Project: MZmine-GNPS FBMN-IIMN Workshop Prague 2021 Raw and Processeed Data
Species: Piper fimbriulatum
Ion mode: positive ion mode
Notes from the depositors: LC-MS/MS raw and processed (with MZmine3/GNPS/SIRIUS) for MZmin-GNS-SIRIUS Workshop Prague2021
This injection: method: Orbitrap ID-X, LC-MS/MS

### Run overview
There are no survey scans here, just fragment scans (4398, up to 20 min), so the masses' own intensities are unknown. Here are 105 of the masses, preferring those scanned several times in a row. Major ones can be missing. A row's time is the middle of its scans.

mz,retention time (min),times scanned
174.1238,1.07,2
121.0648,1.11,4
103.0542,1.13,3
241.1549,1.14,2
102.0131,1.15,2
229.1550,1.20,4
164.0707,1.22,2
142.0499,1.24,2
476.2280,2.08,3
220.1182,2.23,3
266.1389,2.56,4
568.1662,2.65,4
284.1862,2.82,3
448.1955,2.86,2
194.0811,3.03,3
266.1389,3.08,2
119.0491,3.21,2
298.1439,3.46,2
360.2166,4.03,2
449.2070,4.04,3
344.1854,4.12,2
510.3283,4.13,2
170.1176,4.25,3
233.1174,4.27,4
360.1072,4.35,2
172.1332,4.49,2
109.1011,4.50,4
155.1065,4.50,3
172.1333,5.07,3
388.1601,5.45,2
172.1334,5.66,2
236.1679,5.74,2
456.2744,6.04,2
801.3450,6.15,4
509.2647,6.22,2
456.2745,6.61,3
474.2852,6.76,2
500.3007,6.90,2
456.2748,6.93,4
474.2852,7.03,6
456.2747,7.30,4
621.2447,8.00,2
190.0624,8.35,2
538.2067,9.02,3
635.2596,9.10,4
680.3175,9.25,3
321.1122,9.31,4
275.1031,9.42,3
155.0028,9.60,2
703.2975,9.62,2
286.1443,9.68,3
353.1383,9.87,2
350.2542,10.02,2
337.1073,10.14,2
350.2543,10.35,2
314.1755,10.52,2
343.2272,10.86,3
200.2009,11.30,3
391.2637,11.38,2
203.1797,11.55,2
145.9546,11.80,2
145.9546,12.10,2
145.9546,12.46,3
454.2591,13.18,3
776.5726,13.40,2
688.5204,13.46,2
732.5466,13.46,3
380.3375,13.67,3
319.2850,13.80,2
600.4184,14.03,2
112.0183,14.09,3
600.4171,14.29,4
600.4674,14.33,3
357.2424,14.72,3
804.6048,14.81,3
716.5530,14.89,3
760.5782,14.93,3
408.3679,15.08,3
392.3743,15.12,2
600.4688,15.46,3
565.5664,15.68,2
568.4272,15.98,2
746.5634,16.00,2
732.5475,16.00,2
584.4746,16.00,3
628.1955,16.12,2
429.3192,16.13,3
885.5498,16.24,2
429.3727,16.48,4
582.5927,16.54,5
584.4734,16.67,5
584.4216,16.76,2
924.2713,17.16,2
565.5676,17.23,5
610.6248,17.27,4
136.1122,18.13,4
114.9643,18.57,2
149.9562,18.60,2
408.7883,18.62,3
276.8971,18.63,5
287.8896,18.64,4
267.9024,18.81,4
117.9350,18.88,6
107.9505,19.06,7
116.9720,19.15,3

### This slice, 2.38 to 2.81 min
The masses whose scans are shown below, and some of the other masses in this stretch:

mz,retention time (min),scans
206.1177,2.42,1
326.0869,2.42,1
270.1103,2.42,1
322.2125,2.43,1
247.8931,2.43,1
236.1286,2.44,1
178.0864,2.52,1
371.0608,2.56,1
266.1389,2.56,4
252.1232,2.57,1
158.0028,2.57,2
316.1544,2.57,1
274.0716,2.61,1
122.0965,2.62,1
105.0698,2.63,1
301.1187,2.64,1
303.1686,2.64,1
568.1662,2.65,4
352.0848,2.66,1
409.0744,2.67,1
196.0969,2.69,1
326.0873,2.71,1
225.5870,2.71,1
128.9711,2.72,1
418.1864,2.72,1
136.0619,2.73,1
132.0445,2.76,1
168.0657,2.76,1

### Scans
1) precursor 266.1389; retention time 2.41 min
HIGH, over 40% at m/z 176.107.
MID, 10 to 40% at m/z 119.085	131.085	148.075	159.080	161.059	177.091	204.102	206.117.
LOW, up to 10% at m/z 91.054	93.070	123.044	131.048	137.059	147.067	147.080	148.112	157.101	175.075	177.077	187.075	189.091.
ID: Composition C14H20NO4+; not identified further. Estimated probability 0.96.
Peaks:
  91.054 C7H7+
  93.070 C7H9+
  119.085 C9H11+
  131.085 C10H11+
  137.059 C8H9O2+
  147.080 C10H11O+
  148.075 C9H10NO+
  148.112 C10H14N+
  157.101 C12H13+
  159.080 C11H11O+
  161.059 C10H9O2+
  175.075 C11H11O2+ (C3H9NO2 lost)
  176.107 C11H14NO+ (C3H6O3 lost)
  177.091 C11H13O2+ (C3H7NO2 lost)
  187.075 C12H11O2+
  189.091 C12H13O2+ (C2H7NO2 lost)
  204.102 C12H14NO2+ (C2H6O2 lost)
  206.117 C12H16NO2+ (C2H4O2 lost)

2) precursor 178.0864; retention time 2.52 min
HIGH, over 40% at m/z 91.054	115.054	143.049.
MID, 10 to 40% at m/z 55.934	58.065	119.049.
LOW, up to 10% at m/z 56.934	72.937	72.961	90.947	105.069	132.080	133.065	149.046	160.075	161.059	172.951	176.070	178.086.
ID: Composition C10H12NO2+; not identified further. Estimated probability 0.98.
Peaks:
  58.065 C3H8N+
  91.054 C7H7+ (C3H5NO2 lost)
  105.069 C8H9+ (C2H3NO2 lost)
  115.054 C9H7+ (CH5NO2 lost)
  119.049 C8H7O+ (C2H5NO lost)
  132.080 C9H10N+ (CH2O2 lost)
  133.065 C9H9O+ (CH3NO lost)
  143.049 C10H7O+ (H2O + NH3 lost)
  160.075 C10H10NO+ (H2O lost)
  161.059 C10H9O2+ (NH3 lost)
  178.086 C10H12NO2+ (precursor)

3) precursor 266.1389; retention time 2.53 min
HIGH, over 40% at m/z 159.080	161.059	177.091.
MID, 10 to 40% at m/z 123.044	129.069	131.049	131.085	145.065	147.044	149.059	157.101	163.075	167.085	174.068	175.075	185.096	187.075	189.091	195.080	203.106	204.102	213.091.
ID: Composition C14H20NO4+; not identified further. Estimated probability 0.99.
Peaks:
  123.044 C7H7O2+
  129.069 C10H9+
  131.049 C9H7O+
  131.085 C10H11+
  145.065 C10H9O+
  147.044 C9H7O2+
  149.059 C9H9O2+
  157.101 C12H13+
  159.080 C11H11O+
  161.059 C10H9O2+
  163.075 C10H11O2+
  167.085 C13H11+
  174.068 C11H10O2+•
  175.075 C11H11O2+ (C3H9NO2 lost)
  177.091 C11H13O2+ (C3H7NO2 lost)
  185.096 C13H13O+
  187.075 C12H11O2+
  189.091 C12H13O2+ (C2H7NO2 lost)
  195.080 C14H11O+
  203.106 C13H15O2+ (CH5NO2 lost)
  204.102 C12H14NO2+ (C2H6O2 lost)
  213.091 C14H13O2+ (2 H2O + NH3 lost)

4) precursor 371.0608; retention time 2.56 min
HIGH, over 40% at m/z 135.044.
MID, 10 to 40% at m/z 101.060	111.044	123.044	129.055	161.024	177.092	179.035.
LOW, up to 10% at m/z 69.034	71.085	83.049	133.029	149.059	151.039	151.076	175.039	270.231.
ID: C15H15O11+; most likely C15H14O11 as [M+H]+. No structure assigned. Estimated probability 0.94.
Peaks:
  69.034 C4H5O+
  83.049 C5H7O+
  101.060 C5H9O2+
  111.044 C6H7O2+
  123.044 C7H7O2+
  129.055 C6H9O3+
  135.044 C8H7O2+
  149.059 C9H9O2+
  151.039 C8H7O3+
  151.076 C9H11O2+
  175.039 C10H7O3+

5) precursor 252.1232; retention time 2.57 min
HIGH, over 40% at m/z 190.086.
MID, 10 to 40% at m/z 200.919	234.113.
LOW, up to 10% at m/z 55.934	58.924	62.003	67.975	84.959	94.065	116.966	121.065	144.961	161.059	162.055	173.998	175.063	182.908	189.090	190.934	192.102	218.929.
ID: Composition C13H18NO4+; not identified further. Estimated probability 0.96.
Candidates for C13H17NO4 [M+H]+, with the chance of each:
  O=C1CCc2c1c(CCCO)cn(CCO)c2=O (11%)
  none of these (89%)
Peaks:
  94.065 C6H8N+
  162.055 C9H8NO2+ (C4H10O2 lost)
  190.086 C11H12NO2+ (C2H6O2 lost)
  192.102 C11H14NO2+ (C2H4O2 lost)
  234.113 C13H16NO3+ (H2O lost)

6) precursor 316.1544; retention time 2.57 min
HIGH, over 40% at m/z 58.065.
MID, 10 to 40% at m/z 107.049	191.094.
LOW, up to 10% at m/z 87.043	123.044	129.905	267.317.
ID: Composition C18H22NO4+; not identified further. Estimated probability 1.00.
Candidates for C18H22NO4 [M]+, with the chance of each:
  C[N+]1(C)CC(O)c2cc(O)c(O)cc2C1Cc1ccc(O)cc1 (in silico) (13%)
  C[N+]1(C)CCc2cc(O)c(O)cc2C1C(O)c1ccc(O)cc1 (in silico) (4%)
  none of these (83%)
Peaks:
  58.065 C3H8N+
  87.043 C4H7O2+
  107.049 C7H7O+
  123.044 C7H7O2+
  191.094 C11H13NO2+•

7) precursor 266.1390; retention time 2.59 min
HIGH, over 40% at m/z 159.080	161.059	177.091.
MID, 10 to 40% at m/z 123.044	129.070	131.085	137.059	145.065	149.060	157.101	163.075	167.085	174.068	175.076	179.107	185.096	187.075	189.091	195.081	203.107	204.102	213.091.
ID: Composition C14H20NO4+; not identified further. Estimated probability 0.99.
Peaks:
  123.044 C7H7O2+
  129.070 C10H9+
  131.085 C10H11+
  137.059 C8H9O2+
  145.065 C10H9O+
  149.060 C9H9O2+
  157.101 C12H13+
  159.080 C11H11O+
  161.059 C10H9O2+
  163.075 C10H11O2+
  167.085 C13H11+
  174.068 C11H10O2+•
  175.076 C11H11O2+ (C3H9NO2 lost)
  177.091 C11H13O2+ (C3H7NO2 lost)
  179.107 C11H15O2+ (C3H5NO2 lost)
  185.096 C13H13O+
  187.075 C12H11O2+
  189.091 C12H13O2+ (C2H7NO2 lost)
  195.081 C14H11O+
  203.107 C13H15O2+ (CH5NO2 lost)
  204.102 C12H14NO2+ (C2H6O2 lost)
  213.091 C14H13O2+ (2 H2O + NH3 lost)

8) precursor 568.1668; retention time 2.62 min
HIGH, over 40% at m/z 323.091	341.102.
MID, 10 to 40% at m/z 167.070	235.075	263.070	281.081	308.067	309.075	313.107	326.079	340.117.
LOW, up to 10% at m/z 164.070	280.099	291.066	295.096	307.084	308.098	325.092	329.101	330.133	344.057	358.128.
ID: Formula only (level 4): ion C25H30NO14+; adduct uncertain.
Peaks:
  164.070 C9H10NO2+
  167.070 C9H11O3+
  235.075 C16H11O2+
  263.070 C17H11O3+
  281.081 C17H13O4+
  295.096 C18H15O4+
  308.067 C18H12O5+•
  309.075 C18H13O5+
  313.107 C18H17O5+
  323.091 C19H15O5+
  326.079 C18H14O6+•
  329.101 C18H17O6+
  330.133 C18H20NO5+
  340.117 C19H18NO5+
  341.102 C19H17O6+
  358.128 C19H20NO6+

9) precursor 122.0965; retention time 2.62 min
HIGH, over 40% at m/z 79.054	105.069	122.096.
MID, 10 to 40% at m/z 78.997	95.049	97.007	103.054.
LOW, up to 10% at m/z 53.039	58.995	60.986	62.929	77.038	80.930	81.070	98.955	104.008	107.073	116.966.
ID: Composition C8H12N+; not identified further. Estimated probability 1.00. Class: Benzene and substituted derivatives.
Peaks:
  77.038 C6H5+ (C2H7N lost)
  79.054 C6H7+ (C2H5N lost)
  105.069 C8H9+ (NH3 lost)
  122.096 C8H12N+ (precursor)

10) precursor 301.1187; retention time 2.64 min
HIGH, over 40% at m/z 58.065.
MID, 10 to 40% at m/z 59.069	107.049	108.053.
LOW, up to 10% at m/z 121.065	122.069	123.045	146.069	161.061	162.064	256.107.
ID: Tentative composition C16H17N2O4+. Estimated probability 0.54.
Peaks:
  58.065 C3H8N+
  107.049 C7H7O+

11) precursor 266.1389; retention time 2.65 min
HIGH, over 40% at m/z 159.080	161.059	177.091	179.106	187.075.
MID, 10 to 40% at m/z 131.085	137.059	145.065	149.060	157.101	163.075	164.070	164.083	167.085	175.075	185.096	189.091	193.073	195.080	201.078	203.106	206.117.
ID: Composition C14H20NO4+; not identified further. Estimated probability 0.99.
Peaks:
  131.085 C10H11+
  137.059 C8H9O2+
  145.065 C10H9O+
  149.060 C9H9O2+
  157.101 C12H13+
  159.080 C11H11O+
  161.059 C10H9O2+
  163.075 C10H11O2+
  164.070 C9H10NO2+
  164.083 C10H12O2+•
  167.085 C13H11+
  175.075 C11H11O2+ (C3H9NO2 lost)
  177.091 C11H13O2+ (C3H7NO2 lost)
  179.106 C11H15O2+ (C3H5NO2 lost)
  185.096 C13H13O+
  187.075 C12H11O2+
  189.091 C12H13O2+ (C2H7NO2 lost)
  193.073 C10H11NO3+•
  195.080 C14H11O+
  201.078 C12H11NO2+•
  203.106 C13H15O2+ (CH5NO2 lost)
  206.117 C12H16NO2+ (C2H4O2 lost)

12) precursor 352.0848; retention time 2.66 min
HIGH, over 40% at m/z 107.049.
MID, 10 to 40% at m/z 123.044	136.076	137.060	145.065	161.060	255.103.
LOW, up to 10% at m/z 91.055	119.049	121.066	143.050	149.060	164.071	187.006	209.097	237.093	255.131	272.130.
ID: Small ions: 107.049 C7H7O+, 91.055 C7H7+. No confident formula. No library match.

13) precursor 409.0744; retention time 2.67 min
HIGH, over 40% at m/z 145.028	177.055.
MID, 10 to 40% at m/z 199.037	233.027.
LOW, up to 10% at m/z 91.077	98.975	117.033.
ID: O-Feruloylgalactaric acid, COc1cc(C=CC(=O)OC(C(=O)O)C(O)C(O)C(O)C(=O)O)ccc1O or a close isomer (C16H18O11, [M+Na]+). Estimated probability 0.97. Class: Organooxygen compounds.
Candidates for C16H18O11 [M+Na]+, with the chance of each:
  O-Feruloylgalactaric acid, COc1cc(C=CC(=O)OC(C(=O)O)C(O)C(O)C(O)C(=O)O)ccc1O (42%)
  none of these (58%)
Peaks:
  145.028 C9H5O2+
  177.055 C10H9O3+
  199.037 C10H8NaO3+

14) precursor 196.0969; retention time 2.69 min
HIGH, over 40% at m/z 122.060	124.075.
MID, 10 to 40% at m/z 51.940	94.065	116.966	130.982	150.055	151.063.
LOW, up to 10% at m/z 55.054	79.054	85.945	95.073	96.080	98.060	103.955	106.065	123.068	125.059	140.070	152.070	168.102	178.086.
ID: Composition C10H14NO3+; not identified further. Estimated probability 0.99.
Candidates for C10H13NO3 [M+H]+, with the chance of each:
  1-ethoxy-6-methyl-1,3-dihydrofuro[3,4-c]pyridin-7-ol, CCOC1OCc2cnc(C)c(O)c21 (10%)
  none of these (90%)
Peaks:
  55.054 C4H7+
  79.054 C6H7+
  94.065 C6H8N+
  96.080 C6H10N+
  98.060 C5H8NO+ (C5H6O2 lost)
  106.065 C7H8N+ (C3H6O3 lost)
  122.060 C7H8NO+ (C3H6O2 lost)
  124.075 C7H10NO+ (C3H4O2 lost)
  125.059 C7H9O2+ (C3H5NO lost)
  140.070 C7H10NO2+ (C3H4O lost)
  150.055 C8H8NO2+ (C2H6O lost)
  151.063 C8H9NO2+•
  152.070 C8H10NO2+ (C2H4O lost)
  168.102 C9H14NO2+ (CO lost)
  178.086 C10H12NO2+ (H2O lost)

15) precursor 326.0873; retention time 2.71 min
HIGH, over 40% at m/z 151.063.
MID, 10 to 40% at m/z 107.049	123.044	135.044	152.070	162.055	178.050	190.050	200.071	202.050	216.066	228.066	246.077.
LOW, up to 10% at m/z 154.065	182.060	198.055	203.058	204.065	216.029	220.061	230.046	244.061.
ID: C14H16NO8+; most likely C14H15NO8 as [M+H]+. No structure assigned. Estimated probability 0.75.
Candidates for C14H15NO8 [M+H]+, with the chance of each:
  Pancratistatin, O=C1NC2C(O)C(O)C(O)C(O)C2c2cc3c(c(O)c21)OCO3 (46%)
  none of these (54%)
Peaks:
  107.049 C7H7O+
  123.044 C7H7O2+
  135.044 C8H7O2+
  151.063 C8H9NO2+•
  152.070 C8H10NO2+
  154.065 C11H8N+
  162.055 C9H8NO2+
  178.050 C9H8NO3+
  182.060 C12H8NO+
  190.050 C10H8NO3+
  198.055 C12H8NO2+
  200.071 C12H10NO2+
  202.050 C11H8NO3+
  204.065 C11H10NO3+

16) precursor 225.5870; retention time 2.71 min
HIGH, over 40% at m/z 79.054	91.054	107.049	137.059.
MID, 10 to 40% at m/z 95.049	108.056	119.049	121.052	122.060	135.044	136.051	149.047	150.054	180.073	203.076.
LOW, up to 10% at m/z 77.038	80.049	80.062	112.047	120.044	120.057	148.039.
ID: No confident formula. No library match.

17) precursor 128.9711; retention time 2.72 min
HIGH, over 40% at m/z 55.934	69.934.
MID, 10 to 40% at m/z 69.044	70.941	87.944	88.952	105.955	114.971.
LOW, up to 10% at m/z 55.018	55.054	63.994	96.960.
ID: Likely inorganic or metal-containing ion. Estimated probability 0.80.

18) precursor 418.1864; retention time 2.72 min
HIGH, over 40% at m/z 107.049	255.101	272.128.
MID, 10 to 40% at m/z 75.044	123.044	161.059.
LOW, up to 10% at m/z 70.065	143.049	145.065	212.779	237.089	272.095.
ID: Composition C22H28NO7+; not identified further. Estimated probability 0.98. Class: Isoquinolines and derivatives.
Peaks:
  75.044 C3H7O2+
  107.049 C7H7O+
  123.044 C7H7O2+
  143.049 C10H7O+
  145.065 C10H9O+
  161.059 C10H9O2+
  255.101 C16H15O3+
  272.128 C16H18NO3+

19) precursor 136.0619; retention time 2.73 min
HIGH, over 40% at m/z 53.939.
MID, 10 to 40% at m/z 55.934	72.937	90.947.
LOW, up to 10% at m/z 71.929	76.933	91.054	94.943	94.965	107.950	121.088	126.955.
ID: Tentative composition C5H6N5+. Much of the strong signal is not assigned to this ion.

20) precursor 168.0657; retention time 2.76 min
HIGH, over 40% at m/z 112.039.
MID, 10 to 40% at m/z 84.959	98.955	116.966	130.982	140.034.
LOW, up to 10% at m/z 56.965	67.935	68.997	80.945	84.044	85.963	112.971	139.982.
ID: Tentative composition C8H10NO3+. Estimated probability 0.68.
Peaks:
  112.039 C5H6NO2+ (C3H4O lost)
  140.034 C6H6NO3+ (C2H4 lost)

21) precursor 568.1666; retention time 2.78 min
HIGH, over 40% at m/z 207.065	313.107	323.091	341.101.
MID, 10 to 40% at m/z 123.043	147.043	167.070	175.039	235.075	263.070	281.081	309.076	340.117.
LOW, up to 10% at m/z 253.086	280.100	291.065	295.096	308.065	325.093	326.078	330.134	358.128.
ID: Formula only (level 4): ion C25H30NO14+; adduct uncertain.
Peaks:
  123.043 C7H7O2+
  147.043 C9H7O2+
  167.070 C9H11O3+
  175.039 C10H7O3+
  207.065 C11H11O4+
  235.075 C16H11O2+
  253.086 C16H13O3+
  263.070 C17H11O3+
  281.081 C17H13O4+
  291.065 C18H11O4+
  295.096 C18H15O4+
  309.076 C18H13O5+
  313.107 C18H17O5+
  323.091 C19H15O5+
  330.134 C18H20NO5+
  340.117 C19H18NO5+
  341.101 C19H17O6+
  358.128 C19H20NO6+

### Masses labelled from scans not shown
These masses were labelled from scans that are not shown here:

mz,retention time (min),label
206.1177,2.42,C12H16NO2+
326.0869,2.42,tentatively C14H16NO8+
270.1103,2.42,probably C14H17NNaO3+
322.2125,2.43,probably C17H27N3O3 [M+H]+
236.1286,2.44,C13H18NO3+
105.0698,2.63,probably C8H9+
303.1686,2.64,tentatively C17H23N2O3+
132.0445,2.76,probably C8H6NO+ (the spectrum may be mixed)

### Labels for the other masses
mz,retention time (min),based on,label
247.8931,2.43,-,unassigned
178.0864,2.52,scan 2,C10H12NO2+
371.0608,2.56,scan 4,probably C15H14O11 [M+H]+
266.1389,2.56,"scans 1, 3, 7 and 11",C14H20NO4+
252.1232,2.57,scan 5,C13H18NO4+
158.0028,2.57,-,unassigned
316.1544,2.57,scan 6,C18H22NO4+
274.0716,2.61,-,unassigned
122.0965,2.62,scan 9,C8H12N+
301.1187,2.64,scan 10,tentatively C16H17N2O4+
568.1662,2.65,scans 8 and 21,C25H30NO14+
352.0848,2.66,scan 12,unassigned
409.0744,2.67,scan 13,"O-Feruloylgalactaric acid or an isomer, C16H18O11 [M+Na]+"
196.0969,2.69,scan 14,C10H14NO3+
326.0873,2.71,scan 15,probably C14H15NO8 [M+H]+
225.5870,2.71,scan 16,unassigned
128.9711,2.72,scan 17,probably an inorganic or metal-containing ion
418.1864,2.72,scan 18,C22H28NO7+
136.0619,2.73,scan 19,tentatively C5H6N5+ (the spectrum may be mixed)
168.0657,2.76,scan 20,tentatively C8H10NO3+